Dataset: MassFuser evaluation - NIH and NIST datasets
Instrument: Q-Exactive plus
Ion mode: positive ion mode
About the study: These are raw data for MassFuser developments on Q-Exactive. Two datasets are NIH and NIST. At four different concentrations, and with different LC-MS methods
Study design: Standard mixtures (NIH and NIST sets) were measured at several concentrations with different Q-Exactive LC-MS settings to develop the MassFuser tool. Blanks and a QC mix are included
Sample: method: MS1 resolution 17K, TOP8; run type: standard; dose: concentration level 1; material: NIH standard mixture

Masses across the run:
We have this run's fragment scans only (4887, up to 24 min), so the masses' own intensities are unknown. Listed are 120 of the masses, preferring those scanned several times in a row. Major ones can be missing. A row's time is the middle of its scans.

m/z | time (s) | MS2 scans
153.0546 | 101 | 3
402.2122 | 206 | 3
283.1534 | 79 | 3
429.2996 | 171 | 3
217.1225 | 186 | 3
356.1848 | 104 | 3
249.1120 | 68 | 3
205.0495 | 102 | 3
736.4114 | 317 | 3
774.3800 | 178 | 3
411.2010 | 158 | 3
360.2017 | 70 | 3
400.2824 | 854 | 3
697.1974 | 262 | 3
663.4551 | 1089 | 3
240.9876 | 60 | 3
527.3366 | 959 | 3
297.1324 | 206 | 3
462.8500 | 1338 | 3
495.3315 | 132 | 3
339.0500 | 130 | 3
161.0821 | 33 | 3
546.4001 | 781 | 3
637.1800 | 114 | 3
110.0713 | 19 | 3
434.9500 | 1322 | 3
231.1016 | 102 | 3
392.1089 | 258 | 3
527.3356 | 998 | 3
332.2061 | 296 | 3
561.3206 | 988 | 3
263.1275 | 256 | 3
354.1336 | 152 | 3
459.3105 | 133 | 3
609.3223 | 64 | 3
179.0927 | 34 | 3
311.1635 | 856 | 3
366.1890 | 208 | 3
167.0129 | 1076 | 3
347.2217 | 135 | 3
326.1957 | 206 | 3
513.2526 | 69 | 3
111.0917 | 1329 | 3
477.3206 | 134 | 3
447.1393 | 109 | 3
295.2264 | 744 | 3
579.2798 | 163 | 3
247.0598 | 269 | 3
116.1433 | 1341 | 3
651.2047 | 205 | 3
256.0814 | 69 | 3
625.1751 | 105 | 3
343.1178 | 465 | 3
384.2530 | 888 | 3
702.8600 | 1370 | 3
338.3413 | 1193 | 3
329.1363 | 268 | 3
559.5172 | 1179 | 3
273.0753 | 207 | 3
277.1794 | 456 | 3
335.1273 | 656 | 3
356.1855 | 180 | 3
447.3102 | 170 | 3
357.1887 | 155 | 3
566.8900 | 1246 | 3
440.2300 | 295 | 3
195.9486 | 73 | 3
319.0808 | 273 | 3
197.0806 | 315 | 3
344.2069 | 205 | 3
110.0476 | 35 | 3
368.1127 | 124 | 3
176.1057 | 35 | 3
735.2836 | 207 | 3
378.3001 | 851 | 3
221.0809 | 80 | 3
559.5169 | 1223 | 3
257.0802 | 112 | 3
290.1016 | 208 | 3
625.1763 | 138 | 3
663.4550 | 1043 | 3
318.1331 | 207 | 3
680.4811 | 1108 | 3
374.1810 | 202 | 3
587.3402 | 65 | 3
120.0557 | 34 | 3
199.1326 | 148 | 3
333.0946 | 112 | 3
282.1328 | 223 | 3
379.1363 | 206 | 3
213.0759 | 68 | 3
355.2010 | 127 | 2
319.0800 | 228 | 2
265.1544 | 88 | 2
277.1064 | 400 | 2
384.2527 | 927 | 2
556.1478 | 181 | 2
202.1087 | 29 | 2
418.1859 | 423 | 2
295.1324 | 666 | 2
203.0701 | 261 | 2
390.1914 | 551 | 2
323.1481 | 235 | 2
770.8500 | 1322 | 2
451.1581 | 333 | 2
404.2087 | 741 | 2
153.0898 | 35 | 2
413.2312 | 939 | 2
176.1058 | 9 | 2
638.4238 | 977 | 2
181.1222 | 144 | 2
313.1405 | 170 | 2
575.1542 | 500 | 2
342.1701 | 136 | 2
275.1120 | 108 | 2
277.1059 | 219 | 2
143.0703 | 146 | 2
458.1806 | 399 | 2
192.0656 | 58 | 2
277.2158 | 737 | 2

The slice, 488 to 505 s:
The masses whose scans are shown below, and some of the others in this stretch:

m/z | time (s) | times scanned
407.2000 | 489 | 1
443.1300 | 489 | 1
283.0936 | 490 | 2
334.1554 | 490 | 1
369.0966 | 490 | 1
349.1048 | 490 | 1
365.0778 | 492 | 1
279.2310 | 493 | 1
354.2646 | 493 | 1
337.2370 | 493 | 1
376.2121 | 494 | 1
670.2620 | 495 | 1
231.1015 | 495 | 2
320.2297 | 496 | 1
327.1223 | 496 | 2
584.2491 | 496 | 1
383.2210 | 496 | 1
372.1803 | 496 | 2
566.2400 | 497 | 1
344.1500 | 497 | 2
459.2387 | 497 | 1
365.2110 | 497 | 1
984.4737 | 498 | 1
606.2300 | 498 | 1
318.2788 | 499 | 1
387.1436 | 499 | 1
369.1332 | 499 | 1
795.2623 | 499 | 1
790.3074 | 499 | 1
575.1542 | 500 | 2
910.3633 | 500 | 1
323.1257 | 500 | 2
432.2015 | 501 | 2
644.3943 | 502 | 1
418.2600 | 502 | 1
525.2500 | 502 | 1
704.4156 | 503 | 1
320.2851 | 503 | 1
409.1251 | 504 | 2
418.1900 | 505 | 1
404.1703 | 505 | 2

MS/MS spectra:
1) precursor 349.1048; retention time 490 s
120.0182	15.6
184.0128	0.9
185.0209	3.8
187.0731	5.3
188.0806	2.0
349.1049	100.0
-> Neutral formula C19H18O5 ([M+Na]+); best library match 7-[(E)-3-methyl-4-(4-methyl-5-oxo-2H-furan-2-yl)but-2-enoxy]chromen-2-one, SMILES CC(=CCOc1ccc2ccc(=O)oc2c1)CC1C=C(C)C(=O)O1. Belongs to Coumarins and derivatives.
Peak assignments: 185.0209 C9H6NaO3+ | 187.0731 C10H12NaO2+ | 188.0806 C10H13NaO2+• | 349.1049 C19H18NaO5+ precursor

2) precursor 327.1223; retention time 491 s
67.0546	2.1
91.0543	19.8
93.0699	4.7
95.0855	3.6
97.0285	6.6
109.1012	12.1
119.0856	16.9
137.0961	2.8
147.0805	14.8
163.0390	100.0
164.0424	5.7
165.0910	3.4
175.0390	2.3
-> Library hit: 7-[(E)-3-methyl-4-(4-methyl-5-oxo-2H-furan-2-yl)but-2-enoxy]chromen-2-one; C19H18O5; [M+H]+; CC(=CCOc1ccc2ccc(=O)oc2c1)CC1C=C(C)C(=O)O1. Compound class: Coumarins and derivatives.
Peak assignments: 67.0546 C5H7+ | 91.0543 C7H7+ | 93.0699 C7H9+ | 95.0855 C7H11+ | 97.0285 C5H5O2+ | 109.1012 C8H13+ | 119.0856 C9H11+ | 137.0961 C9H13O+ | 147.0805 C10H11O+ | 163.0390 C9H7O3+ | 165.0910 C10H13O2+ | 175.0390 C10H7O3+

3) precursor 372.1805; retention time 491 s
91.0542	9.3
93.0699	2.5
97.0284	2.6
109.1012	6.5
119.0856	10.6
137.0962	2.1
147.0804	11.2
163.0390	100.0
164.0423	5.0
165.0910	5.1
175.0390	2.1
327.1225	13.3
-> Composition C21H26NO5+; not identified further. Confidence 0.98. Likely class: Coumarins and derivatives.
Peak assignments: 91.0542 C7H7+ | 109.1012 C8H13+ | 119.0856 C9H11+ | 147.0804 C10H11O+ | 163.0390 C9H7O3+ | 165.0910 C10H13O2+ | 327.1225 C19H19O5+ loss of C2H7N

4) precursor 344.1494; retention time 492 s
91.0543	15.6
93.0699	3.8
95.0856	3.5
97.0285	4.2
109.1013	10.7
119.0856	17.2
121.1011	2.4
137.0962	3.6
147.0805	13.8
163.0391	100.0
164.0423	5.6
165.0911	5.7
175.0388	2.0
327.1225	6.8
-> Tentatively CC(=CCOc1ccc2ccc(=O)oc2c1)CC1C=C(C)C(=O)O1 (C19H18O5, [M+NH4]+). Confidence 0.57. Likely class: Coumarins and derivatives.
Peak assignments: 91.0543 C7H7+ | 97.0285 C5H5O2+ | 109.1013 C8H13+ | 119.0856 C9H11+ | 147.0805 C10H11O+ | 163.0391 C9H7O3+ | 165.0911 C10H13O2+ | 327.1225 C19H19O5+ loss of NH3
Possible structures for C19H18O5 [M+NH4]+ (probability): CC(=CCOc1ccc2ccc(=O)oc2c1)CC1C=C(C)C(=O)O1 57% | Geiparvarin, CC(=CCOc1ccc2ccc(=O)oc2c1)C1=CC(=O)C(C)(C)O1 16% | CC(=CCOc1ccc2ccc(=O)oc2c1)C(=O)C#CC(C)(C)O 5% | not listed 22%

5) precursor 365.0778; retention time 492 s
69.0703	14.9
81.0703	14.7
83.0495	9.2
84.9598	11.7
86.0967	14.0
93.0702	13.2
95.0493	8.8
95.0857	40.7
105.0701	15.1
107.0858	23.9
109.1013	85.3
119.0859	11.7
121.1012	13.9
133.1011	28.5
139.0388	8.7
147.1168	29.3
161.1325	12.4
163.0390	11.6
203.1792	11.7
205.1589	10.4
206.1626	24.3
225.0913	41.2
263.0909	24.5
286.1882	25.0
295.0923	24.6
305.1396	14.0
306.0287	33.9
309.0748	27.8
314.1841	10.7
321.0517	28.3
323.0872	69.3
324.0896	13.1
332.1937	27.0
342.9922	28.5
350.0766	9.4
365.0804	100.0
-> Appears at about the same time as scan 1, and the two masses fit one molecule, C19H18O5, as [M+Na]+ there and [M+K]+ here. Without that clue: By mass alone: 161.1325 C12H17+, 147.1168 C11H15+, 133.1011 C10H13+, 121.1012 C9H13+, 119.0859 C9H11+, 109.1013 C8H13+, 107.0858 C8H11+, 105.0701 C8H9+, 95.0857 C7H11+, 95.0493 C6H7O+, 93.0702 C7H9+, 86.0967 C5H12N+, 83.0495 C5H7O+, 81.0703 C6H9+, 69.0703 C5H9+.

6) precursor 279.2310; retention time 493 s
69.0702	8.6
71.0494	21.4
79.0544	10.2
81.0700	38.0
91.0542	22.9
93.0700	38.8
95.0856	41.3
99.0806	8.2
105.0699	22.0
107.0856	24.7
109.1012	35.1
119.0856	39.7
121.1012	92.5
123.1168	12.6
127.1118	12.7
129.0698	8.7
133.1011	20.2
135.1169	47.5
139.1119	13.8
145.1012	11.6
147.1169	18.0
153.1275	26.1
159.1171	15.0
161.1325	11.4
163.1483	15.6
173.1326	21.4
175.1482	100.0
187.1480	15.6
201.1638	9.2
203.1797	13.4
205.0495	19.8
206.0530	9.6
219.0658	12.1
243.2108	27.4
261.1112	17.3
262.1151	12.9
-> Composition C18H31O2+; not identified further. Confidence 1.00.
Peak assignments: 69.0702 C5H9+ | 71.0494 C4H7O+ | 79.0544 C6H7+ | 81.0700 C6H9+ | 91.0542 C7H7+ | 93.0700 C7H9+ | 95.0856 C7H11+ | 99.0806 C6H11O+ | 105.0699 C8H9+ | 107.0856 C8H11+ | 109.1012 C8H13+ | 119.0856 C9H11+ | 121.1012 C9H13+ | 123.1168 C9H15+ | 127.1118 C8H15O+ | 129.0698 C10H9+ | 133.1011 C10H13+ | 135.1169 C10H15+ | 139.1119 C9H15O+ | 145.1012 C11H13+ | 147.1169 C11H15+ | 153.1275 C10H17O+ | 161.1325 C12H17+ | 163.1483 C12H19+ | 175.1482 C13H19+ | 201.1638 C15H21+ | 203.1797 C15H23+ loss of C3H8O2 | 243.2108 C18H27+ loss of 2 H2O

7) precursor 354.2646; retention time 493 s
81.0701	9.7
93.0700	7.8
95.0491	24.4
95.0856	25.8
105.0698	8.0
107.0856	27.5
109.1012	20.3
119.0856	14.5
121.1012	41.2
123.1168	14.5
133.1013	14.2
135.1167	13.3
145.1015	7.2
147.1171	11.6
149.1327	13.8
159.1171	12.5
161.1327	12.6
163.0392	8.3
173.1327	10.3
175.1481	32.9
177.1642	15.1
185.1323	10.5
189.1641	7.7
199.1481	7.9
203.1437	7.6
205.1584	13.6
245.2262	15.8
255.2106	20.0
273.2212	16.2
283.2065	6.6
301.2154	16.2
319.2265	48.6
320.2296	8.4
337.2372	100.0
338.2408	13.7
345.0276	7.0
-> Ion C20H36NO4+, likely [M+NH4]+ of C20H32O4; structure open. Confidence 0.99. Likely class: Prenol lipids.
Peak assignments: 81.0701 C6H9+ | 93.0700 C7H9+ | 95.0491 C6H7O+ | 95.0856 C7H11+ | 105.0698 C8H9+ | 107.0856 C8H11+ | 109.1012 C8H13+ | 119.0856 C9H11+ | 121.1012 C9H13+ | 123.1168 C9H15+ | 133.1013 C10H13+ | 135.1167 C10H15+ | 145.1015 C11H13+ | 147.1171 C11H15+ | 149.1327 C11H17+ | 159.1171 C12H15+ | 161.1327 C12H17+ | 163.0392 C9H7O3+ | 173.1327 C13H17+ | 175.1481 C13H19+ | 177.1642 C13H21+ | 185.1323 C14H17+ | 189.1641 C14H21+ | 205.1584 C14H21O+ | 245.2262 C18H29+ | 255.2106 C19H27+ | 273.2212 C19H29O+ | 283.2065 C20H27O+ | 301.2154 C20H29O2+ loss of 2 H2O + NH3 | 319.2265 C20H31O3+ loss of H2O + NH3 | 337.2372 C20H33O4+ loss of NH3

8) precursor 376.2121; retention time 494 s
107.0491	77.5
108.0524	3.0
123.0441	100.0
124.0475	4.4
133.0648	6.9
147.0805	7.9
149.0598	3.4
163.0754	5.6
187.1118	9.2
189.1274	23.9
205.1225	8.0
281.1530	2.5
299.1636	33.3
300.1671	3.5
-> Ion C21H30NO5+, likely [M+NH4]+ of C21H26O5; structure open. Confidence 0.99. Likely class: Diarylheptanoids.
Peak assignments: 107.0491 C7H7O+ | 123.0441 C7H7O2+ | 133.0648 C9H9O+ | 147.0805 C10H11O+ | 163.0754 C10H11O2+ | 187.1118 C13H15O+ | 189.1274 C13H17O+ | 205.1225 C13H17O2+ | 299.1636 C19H23O3+ loss of C2H7NO2
Possible structures for C21H26O5 [M+NH4]+ (probability): CC(=O)OC(CCCCc1ccc(O)cc1)CCc1ccc(O)c(O)c1 47% | CC(=O)OC(CCCCc1ccc(O)c(O)c1)CCc1ccc(O)cc1 10% | not listed 43%

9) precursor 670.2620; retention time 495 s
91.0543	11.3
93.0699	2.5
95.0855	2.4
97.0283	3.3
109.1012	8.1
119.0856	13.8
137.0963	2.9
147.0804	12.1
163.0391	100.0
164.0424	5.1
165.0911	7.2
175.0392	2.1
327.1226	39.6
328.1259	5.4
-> [2M+NH4]+ of C19H18O5; a weak lead is CC(=CCOc1ccc2ccc(=O)oc2c1)CC1C=C(C)C(=O)O1 or something close to it. Another ion of the same compound would help confirm this. Confidence 0.52.
Peak assignments: 91.0543 C7H7+ | 109.1012 C8H13+ | 119.0856 C9H11+ | 147.0804 C10H11O+ | 163.0391 C9H7O3+ | 165.0911 C10H13O2+ | 327.1226 C19H19O5+

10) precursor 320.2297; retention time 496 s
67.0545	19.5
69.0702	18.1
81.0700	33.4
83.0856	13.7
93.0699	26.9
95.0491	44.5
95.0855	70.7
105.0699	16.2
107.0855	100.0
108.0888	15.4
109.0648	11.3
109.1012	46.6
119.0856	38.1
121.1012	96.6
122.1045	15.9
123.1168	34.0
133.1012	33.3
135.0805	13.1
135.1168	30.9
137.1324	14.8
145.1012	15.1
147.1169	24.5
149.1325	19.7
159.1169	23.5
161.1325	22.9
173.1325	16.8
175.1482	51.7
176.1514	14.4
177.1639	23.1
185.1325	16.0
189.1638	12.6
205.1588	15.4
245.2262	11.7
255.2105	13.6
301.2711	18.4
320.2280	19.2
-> Composition C20H31O3+; not identified further. The selected precursor is its M+1 isotope peak. Confidence 0.90.

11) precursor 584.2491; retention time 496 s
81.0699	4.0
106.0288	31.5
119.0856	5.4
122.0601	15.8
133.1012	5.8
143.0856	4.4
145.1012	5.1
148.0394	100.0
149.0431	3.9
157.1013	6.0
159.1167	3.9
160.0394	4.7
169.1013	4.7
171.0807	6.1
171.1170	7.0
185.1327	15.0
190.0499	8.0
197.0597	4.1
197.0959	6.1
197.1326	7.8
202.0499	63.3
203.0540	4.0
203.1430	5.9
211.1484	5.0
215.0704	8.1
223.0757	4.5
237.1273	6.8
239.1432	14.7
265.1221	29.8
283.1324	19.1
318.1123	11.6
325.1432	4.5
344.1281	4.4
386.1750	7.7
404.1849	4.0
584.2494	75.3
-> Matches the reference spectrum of Pyripyropene A. Formula C31H37NO10, ion [M+H]+, structure C1(OC(C)=O)CCC2(C)C(CC(OC(C)=O)C3(C)Oc4cc(-c5cccnc5)oc(=O)c4C(O)C23)C1(C)COC(C)=O. (Steroids and steroid derivatives).
Peak assignments: 81.0699 C6H9+ | 106.0288 C6H4NO+ | 119.0856 C9H11+ | 122.0601 C7H8NO+ | 133.1012 C10H13+ | 143.0856 C11H11+ | 145.1012 C11H13+ | 148.0394 C8H6NO2+ | 157.1013 C12H13+ | 159.1167 C12H15+ | 160.0394 C9H6NO2+ | 169.1013 C13H13+ | 171.0807 C12H11O+ | 171.1170 C13H15+ | 185.1327 C14H17+ | 190.0499 C10H8NO3+ | 197.0597 C13H9O2+ | 197.0959 C14H13O+ | 197.1326 C15H17+ | 202.0499 C11H8NO3+ | 203.1430 C14H19O+ | 211.1484 C16H19+ | 215.0704 C13H11O3+ | 223.0757 C15H11O2+ | 237.1273 C17H17O+ | 239.1432 C17H19O+ | 265.1221 C18H17O2+ | 283.1324 C18H19O3+ | 318.1123 C20H16NO3+ | 325.1432 C20H21O4+ | 344.1281 C22H18NO3+ | 386.1750 C25H24NO3+ | 404.1849 C25H26NO4+ | 584.2494 C31H38NO10+ precursor

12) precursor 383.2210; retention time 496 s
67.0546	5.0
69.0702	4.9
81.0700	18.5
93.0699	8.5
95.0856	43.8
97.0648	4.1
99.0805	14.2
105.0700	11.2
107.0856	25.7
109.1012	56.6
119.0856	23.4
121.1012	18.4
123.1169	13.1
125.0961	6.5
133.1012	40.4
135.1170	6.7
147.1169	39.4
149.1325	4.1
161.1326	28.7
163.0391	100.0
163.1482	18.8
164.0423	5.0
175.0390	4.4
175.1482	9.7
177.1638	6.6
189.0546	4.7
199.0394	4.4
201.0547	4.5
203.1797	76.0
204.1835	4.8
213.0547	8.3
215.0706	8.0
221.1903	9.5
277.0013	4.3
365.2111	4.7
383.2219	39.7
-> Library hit: 7-[(6-hydroxy-5,5,8a-trimethyl-2-methylidene-3,4,4a,6,7,8-hexahydro-1H-naphthalen-1-yl)methoxy]chromen-2-one; C24H30O4; [M+H]+; C=C1CCC2C(C)(C)C(O)CCC2(C)C1COc1ccc2ccc(=O)oc2c1. The spectrum does not separate it from 7-[(6-hydroxy-2,5,5,8a-tetramethyl-1,4,4a,6,7,8-hexahydronaphthalen-1-yl)methoxy]chromen-2-one (CC1=CCC2C(C)(C)C(O)CCC2(C)C1COc1ccc2ccc(=O)oc2c1). Compound class: Phenylpropanoids and polyketides / Coumarins and derivatives.
Peak assignments: 67.0546 C5H7+ | 69.0702 C5H9+ | 81.0700 C6H9+ | 93.0699 C7H9+ | 95.0856 C7H11+ | 105.0700 C8H9+ | 107.0856 C8H11+ | 109.1012 C8H13+ | 119.0856 C9H11+ | 121.1012 C9H13+ | 123.1169 C9H15+ | 133.1012 C10H13+ | 135.1170 C10H15+ | 147.1169 C11H15+ | 161.1326 C12H17+ | 163.0391 C9H7O3+ | 163.1482 C12H19+ | 175.0390 C10H7O3+ | 175.1482 C13H19+ | 177.1638 C13H21+ | 189.0546 C11H9O3+ | 199.0394 C12H7O3+ | 201.0547 C12H9O3+ | 203.1797 C15H23+ | 213.0547 C13H9O3+ | 215.0706 C13H11O3+ | 365.2111 C24H29O3+ loss of H2O | 383.2219 C24H31O4+ precursor

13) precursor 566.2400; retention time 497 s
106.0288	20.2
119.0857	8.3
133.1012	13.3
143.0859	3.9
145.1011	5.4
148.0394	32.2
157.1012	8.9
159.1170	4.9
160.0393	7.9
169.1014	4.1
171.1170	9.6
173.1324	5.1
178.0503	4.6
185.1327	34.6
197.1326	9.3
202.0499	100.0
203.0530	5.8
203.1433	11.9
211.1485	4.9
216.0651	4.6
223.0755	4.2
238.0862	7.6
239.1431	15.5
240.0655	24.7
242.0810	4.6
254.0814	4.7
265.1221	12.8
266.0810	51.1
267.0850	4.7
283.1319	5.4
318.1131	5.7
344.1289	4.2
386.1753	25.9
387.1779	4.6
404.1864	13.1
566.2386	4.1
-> Appears at about the same time as scan 11, and together they fit one molecule, C31H37NO10, as [M+H]+ there and [M+H-H2O]+ here. That would make the ion C31H36NO9+.
Peak assignments: 106.0288 C6H4NO+ | 119.0857 C9H11+ | 133.1012 C10H13+ | 145.1011 C11H13+ | 148.0394 C8H6NO2+ | 157.1012 C12H13+ | 159.1170 C12H15+ | 160.0393 C9H6NO2+ | 169.1014 C13H13+ | 171.1170 C13H15+ | 173.1324 C13H17+ | 178.0503 C9H8NO3+ | 185.1327 C14H17+ | 197.1326 C15H17+ | 202.0499 C11H8NO3+ | 203.1433 C14H19O+ | 211.1485 C16H19+ | 216.0651 C12H10NO3+ | 223.0755 C15H11O2+ | 238.0862 C15H12NO2+ | 239.1431 C17H19O+ | 240.0655 C14H10NO3+ | 242.0810 C14H12NO3+ | 254.0814 C15H12NO3+ | 265.1221 C18H17O2+ | 266.0810 C16H12NO3+ | 283.1319 C18H19O3+ | 318.1131 C20H16NO3+ | 344.1289 C22H18NO3+ | 386.1753 C25H24NO3+ | 404.1864 C25H26NO4+ | 566.2386 C31H36NO9+ precursor

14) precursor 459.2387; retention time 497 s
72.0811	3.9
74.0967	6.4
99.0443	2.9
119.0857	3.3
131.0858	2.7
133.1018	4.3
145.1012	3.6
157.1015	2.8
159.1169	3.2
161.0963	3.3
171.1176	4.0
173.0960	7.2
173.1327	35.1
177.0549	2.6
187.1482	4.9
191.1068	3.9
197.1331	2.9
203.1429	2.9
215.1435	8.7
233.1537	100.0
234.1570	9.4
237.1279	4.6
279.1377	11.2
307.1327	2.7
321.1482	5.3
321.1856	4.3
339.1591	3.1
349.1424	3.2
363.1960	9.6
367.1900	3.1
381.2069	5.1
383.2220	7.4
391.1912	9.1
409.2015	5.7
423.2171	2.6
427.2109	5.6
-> Ion C26H35O7+, likely [M+H]+ of C26H34O7; structure open. Confidence 0.79.
Peak assignments: 133.1018 C10H13+ | 171.1176 C13H15+ | 173.0960 C12H13O+ | 173.1327 C13H17+ | 187.1482 C14H19+ | 215.1435 C15H19O+ | 233.1537 C15H21O2+ | 237.1279 C17H17O+ | 279.1377 C19H19O2+ | 321.1856 C22H25O2+ | 363.1960 C24H27O3+ | 381.2069 C24H29O4+ loss of C2H6O3 | 383.2220 C24H31O4+ loss of C2H4O3 | 391.1912 C25H27O4+ | 409.2015 C25H29O5+ | 427.2109 C25H31O6+ loss of CH4O

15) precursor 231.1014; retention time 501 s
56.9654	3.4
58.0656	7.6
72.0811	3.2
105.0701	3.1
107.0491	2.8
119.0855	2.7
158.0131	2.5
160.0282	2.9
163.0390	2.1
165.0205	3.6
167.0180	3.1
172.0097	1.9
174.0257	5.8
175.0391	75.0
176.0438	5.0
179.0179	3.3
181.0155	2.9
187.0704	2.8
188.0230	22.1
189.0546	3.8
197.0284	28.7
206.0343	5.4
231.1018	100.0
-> Ion C14H15O3+, likely [M+H]+ of C14H14O3; structure open. Confidence 0.90.
Peak assignments: 105.0701 C8H9+ | 175.0391 C10H7O3+ loss of C4H8 | 189.0546 C11H9O3+ loss of C3H6 | 231.1018 C14H15O3+ precursor
Possible structures for C14H14O3 [M+H]+ (probability): Demethylsuberosin, CC(C)=CCc1cc2ccc(=O)oc2cc1O 11% | 2,2-dimethyl-3,4-dihydropyrano[3,2-c]isochromen-6-one, CC1(C)CCc2oc(=O)c3ccccc3c2O1 4% | not listed 85%

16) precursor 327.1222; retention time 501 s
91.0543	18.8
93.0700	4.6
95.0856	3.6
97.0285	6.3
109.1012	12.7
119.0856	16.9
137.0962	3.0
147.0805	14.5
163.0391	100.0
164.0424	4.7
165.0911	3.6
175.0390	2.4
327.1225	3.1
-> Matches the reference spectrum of 7-[(E)-3-methyl-4-(4-methyl-5-oxo-2H-furan-2-yl)but-2-enoxy]chromen-2-one. Formula C19H18O5, ion [M+H]+, structure CC(=CCOc1ccc2ccc(=O)oc2c1)CC1C=C(C)C(=O)O1. No standard was run, so an isomer is possible. Belongs to Coumarins and derivatives.
Peak assignments: 91.0543 C7H7+ | 93.0700 C7H9+ | 95.0856 C7H11+ | 97.0285 C5H5O2+ | 109.1012 C8H13+ | 119.0856 C9H11+ | 137.0962 C9H13O+ | 147.0805 C10H11O+ | 163.0391 C9H7O3+ | 165.0911 C10H13O2+ | 175.0390 C10H7O3+ | 327.1225 C19H19O5+ precursor

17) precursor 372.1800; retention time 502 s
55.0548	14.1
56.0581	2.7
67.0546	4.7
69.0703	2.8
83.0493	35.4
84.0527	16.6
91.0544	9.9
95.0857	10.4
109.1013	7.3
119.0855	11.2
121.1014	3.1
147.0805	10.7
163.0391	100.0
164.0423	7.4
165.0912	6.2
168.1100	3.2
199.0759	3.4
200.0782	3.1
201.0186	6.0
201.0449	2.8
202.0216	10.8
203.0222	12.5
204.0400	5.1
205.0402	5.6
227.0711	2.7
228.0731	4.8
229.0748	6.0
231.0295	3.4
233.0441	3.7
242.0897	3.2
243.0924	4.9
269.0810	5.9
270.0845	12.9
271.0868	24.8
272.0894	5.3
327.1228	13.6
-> Tentative composition C21H26NO5+. Confidence 0.56.
Peak assignments: 55.0548 C4H7+ | 67.0546 C5H7+ | 83.0493 C5H7O+ | 91.0544 C7H7+ | 95.0857 C7H11+ | 109.1013 C8H13+ | 119.0855 C9H11+ | 147.0805 C10H11O+ | 163.0391 C9H7O3+ | 165.0912 C10H13O2+ | 269.0810 C16H13O4+ | 327.1228 C19H19O5+ loss of C2H7N

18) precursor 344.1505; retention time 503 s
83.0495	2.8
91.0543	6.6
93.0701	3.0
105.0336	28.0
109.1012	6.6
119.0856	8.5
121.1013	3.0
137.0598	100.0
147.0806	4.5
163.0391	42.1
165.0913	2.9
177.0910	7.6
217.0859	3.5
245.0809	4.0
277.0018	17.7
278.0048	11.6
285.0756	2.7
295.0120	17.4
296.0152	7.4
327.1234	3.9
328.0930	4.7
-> Formula candidates: C19H22NO5+, score 0.20. By mass alone: 119.0856 C9H11+, 109.1012 C8H13+, 91.0543 C7H7+.

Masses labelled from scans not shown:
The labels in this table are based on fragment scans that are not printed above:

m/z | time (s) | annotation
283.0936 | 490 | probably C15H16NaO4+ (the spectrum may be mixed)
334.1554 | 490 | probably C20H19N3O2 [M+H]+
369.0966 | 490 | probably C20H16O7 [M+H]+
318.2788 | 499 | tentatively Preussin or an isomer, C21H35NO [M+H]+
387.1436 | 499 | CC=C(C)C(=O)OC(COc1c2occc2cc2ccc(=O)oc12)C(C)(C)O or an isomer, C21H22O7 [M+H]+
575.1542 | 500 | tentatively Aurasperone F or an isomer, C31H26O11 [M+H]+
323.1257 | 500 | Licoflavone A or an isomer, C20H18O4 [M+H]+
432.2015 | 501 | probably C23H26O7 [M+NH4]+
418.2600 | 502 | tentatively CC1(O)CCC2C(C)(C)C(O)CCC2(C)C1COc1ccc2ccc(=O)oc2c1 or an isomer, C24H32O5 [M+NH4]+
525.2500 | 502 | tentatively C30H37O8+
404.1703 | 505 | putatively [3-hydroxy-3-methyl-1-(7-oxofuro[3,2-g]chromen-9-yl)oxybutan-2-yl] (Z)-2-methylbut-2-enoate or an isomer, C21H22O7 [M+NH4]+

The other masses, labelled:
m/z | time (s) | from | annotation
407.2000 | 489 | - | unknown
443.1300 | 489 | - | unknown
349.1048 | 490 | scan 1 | putatively 7-[(E)-3-methyl-4-(4-methyl-5-oxo-2H-furan-2-yl)but-2-enoxy]chromen-2-one, C19H18O5 [M+Na]+
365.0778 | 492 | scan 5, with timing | probably [M+K]+ of the molecule that gives 349.1048 (C19H18O5)
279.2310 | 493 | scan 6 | C18H31O2+
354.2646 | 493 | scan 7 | probably C20H32O4 [M+NH4]+
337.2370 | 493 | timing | probably [M+H]+ of the molecule that gives 354.2646 (C20H32O4)
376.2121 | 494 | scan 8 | probably C21H26O5 [M+NH4]+
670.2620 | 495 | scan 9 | tentatively CC(=CCOc1ccc2ccc(=O)oc2c1)CC1C=C(C)C(=O)O1 or an isomer, C19H18O5 [2M+NH4]+
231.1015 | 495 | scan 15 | probably C14H14O3 [M+H]+
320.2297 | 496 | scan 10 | perhaps an isotope peak of C20H31O3+
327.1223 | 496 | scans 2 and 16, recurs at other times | putatively 7-[(E)-3-methyl-4-(4-methyl-5-oxo-2H-furan-2-yl)but-2-enoxy]chromen-2-one, C19H18O5 [M+H]+ (perhaps background, or a peak's tail)
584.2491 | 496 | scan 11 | putatively Pyripyropene A, C31H37NO10 [M+H]+
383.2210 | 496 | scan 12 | putatively 7-[(6-hydroxy-5,5,8a-trimethyl-2-methylidene-3,4,4a,6,7,8-hexahydro-1H-naphthalen-1-yl)methoxy]chromen-2-one or an isomer, C24H30O4 [M+H]+
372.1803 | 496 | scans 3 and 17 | C21H26NO5+
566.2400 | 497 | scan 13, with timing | probably [M+H-H2O]+ of the molecule that gives 584.2491 (putatively Pyripyropene A)
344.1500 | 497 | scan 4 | tentatively CC(=CCOc1ccc2ccc(=O)oc2c1)CC1C=C(C)C(=O)O1, C19H18O5 [M+NH4]+
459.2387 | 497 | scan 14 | probably C26H34O7 [M+H]+
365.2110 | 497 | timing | probably [M+H-H2O]+ of the molecule that gives 383.2210 (C24H30O4)
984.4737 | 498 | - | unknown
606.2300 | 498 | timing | probably [M+Na]+ of the molecule that gives 584.2491 (putatively Pyripyropene A)
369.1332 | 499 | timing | probably [M+H-H2O]+ of the molecule that gives 387.1436 (C21H22O7)
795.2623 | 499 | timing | probably [2M+Na]+ of the molecule that gives 387.1436 (C21H22O7)
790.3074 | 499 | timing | probably [2M+NH4]+ of the molecule that gives 387.1436 (C21H22O7)
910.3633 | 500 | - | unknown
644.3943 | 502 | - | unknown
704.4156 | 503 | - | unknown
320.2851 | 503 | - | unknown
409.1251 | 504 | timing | probably [M+Na]+ of the molecule that gives 404.1703 (C21H22O7)
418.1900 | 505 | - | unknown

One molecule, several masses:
- At 490 s, 2 masses probably come from one molecule, putatively 7-[(E)-3-methyl-4-(4-methyl-5-oxo-2H-furan-2-yl)but-2-enoxy]chromen-2-one (C19H18O5): 349.1048 [M+Na]+ and 365.0778 [M+K]+.
- At 493 s, 2 masses probably come from one molecule, C20H32O4: 354.2646 [M+NH4]+ and 337.2370 [M+H]+.
- At 496 s, 3 masses probably come from one molecule, putatively Pyripyropene A (C31H37NO10): 584.2491 [M+H]+, 606.2300 [M+Na]+ and 566.2400 [M+H-H2O]+.
- At 496 s, 2 masses probably come from one molecule, putatively 7-[(6-hydroxy-5,5,8a-trimethyl-2-methylidene-3,4,4a,6,7,8-hexahydro-1H-naphthalen-1-yl)methoxy]chromen-2-one or an isomer (C24H30O4): 383.2210 [M+H]+ and 365.2110 [M+H-H2O]+.
- At 499 s, 4 masses probably come from one molecule, CC=C(C)C(=O)OC(COc1c2occc2cc2ccc(=O)oc12)C(C)(C)O or an isomer (C21H22O7): 387.1436 [M+H]+, 369.1332 [M+H-H2O]+, 795.2623 [2M+Na]+ and 790.3074 [2M+NH4]+.
- At 505 s, 2 masses probably come from one molecule, putatively [3-hydroxy-3-methyl-1-(7-oxofuro[3,2-g]chromen-9-yl)oxybutan-2-yl] (Z)-2-methylbut-2-enoate or an isomer (C21H22O7): 404.1703 [M+NH4]+ and 409.1251 [M+Na]+.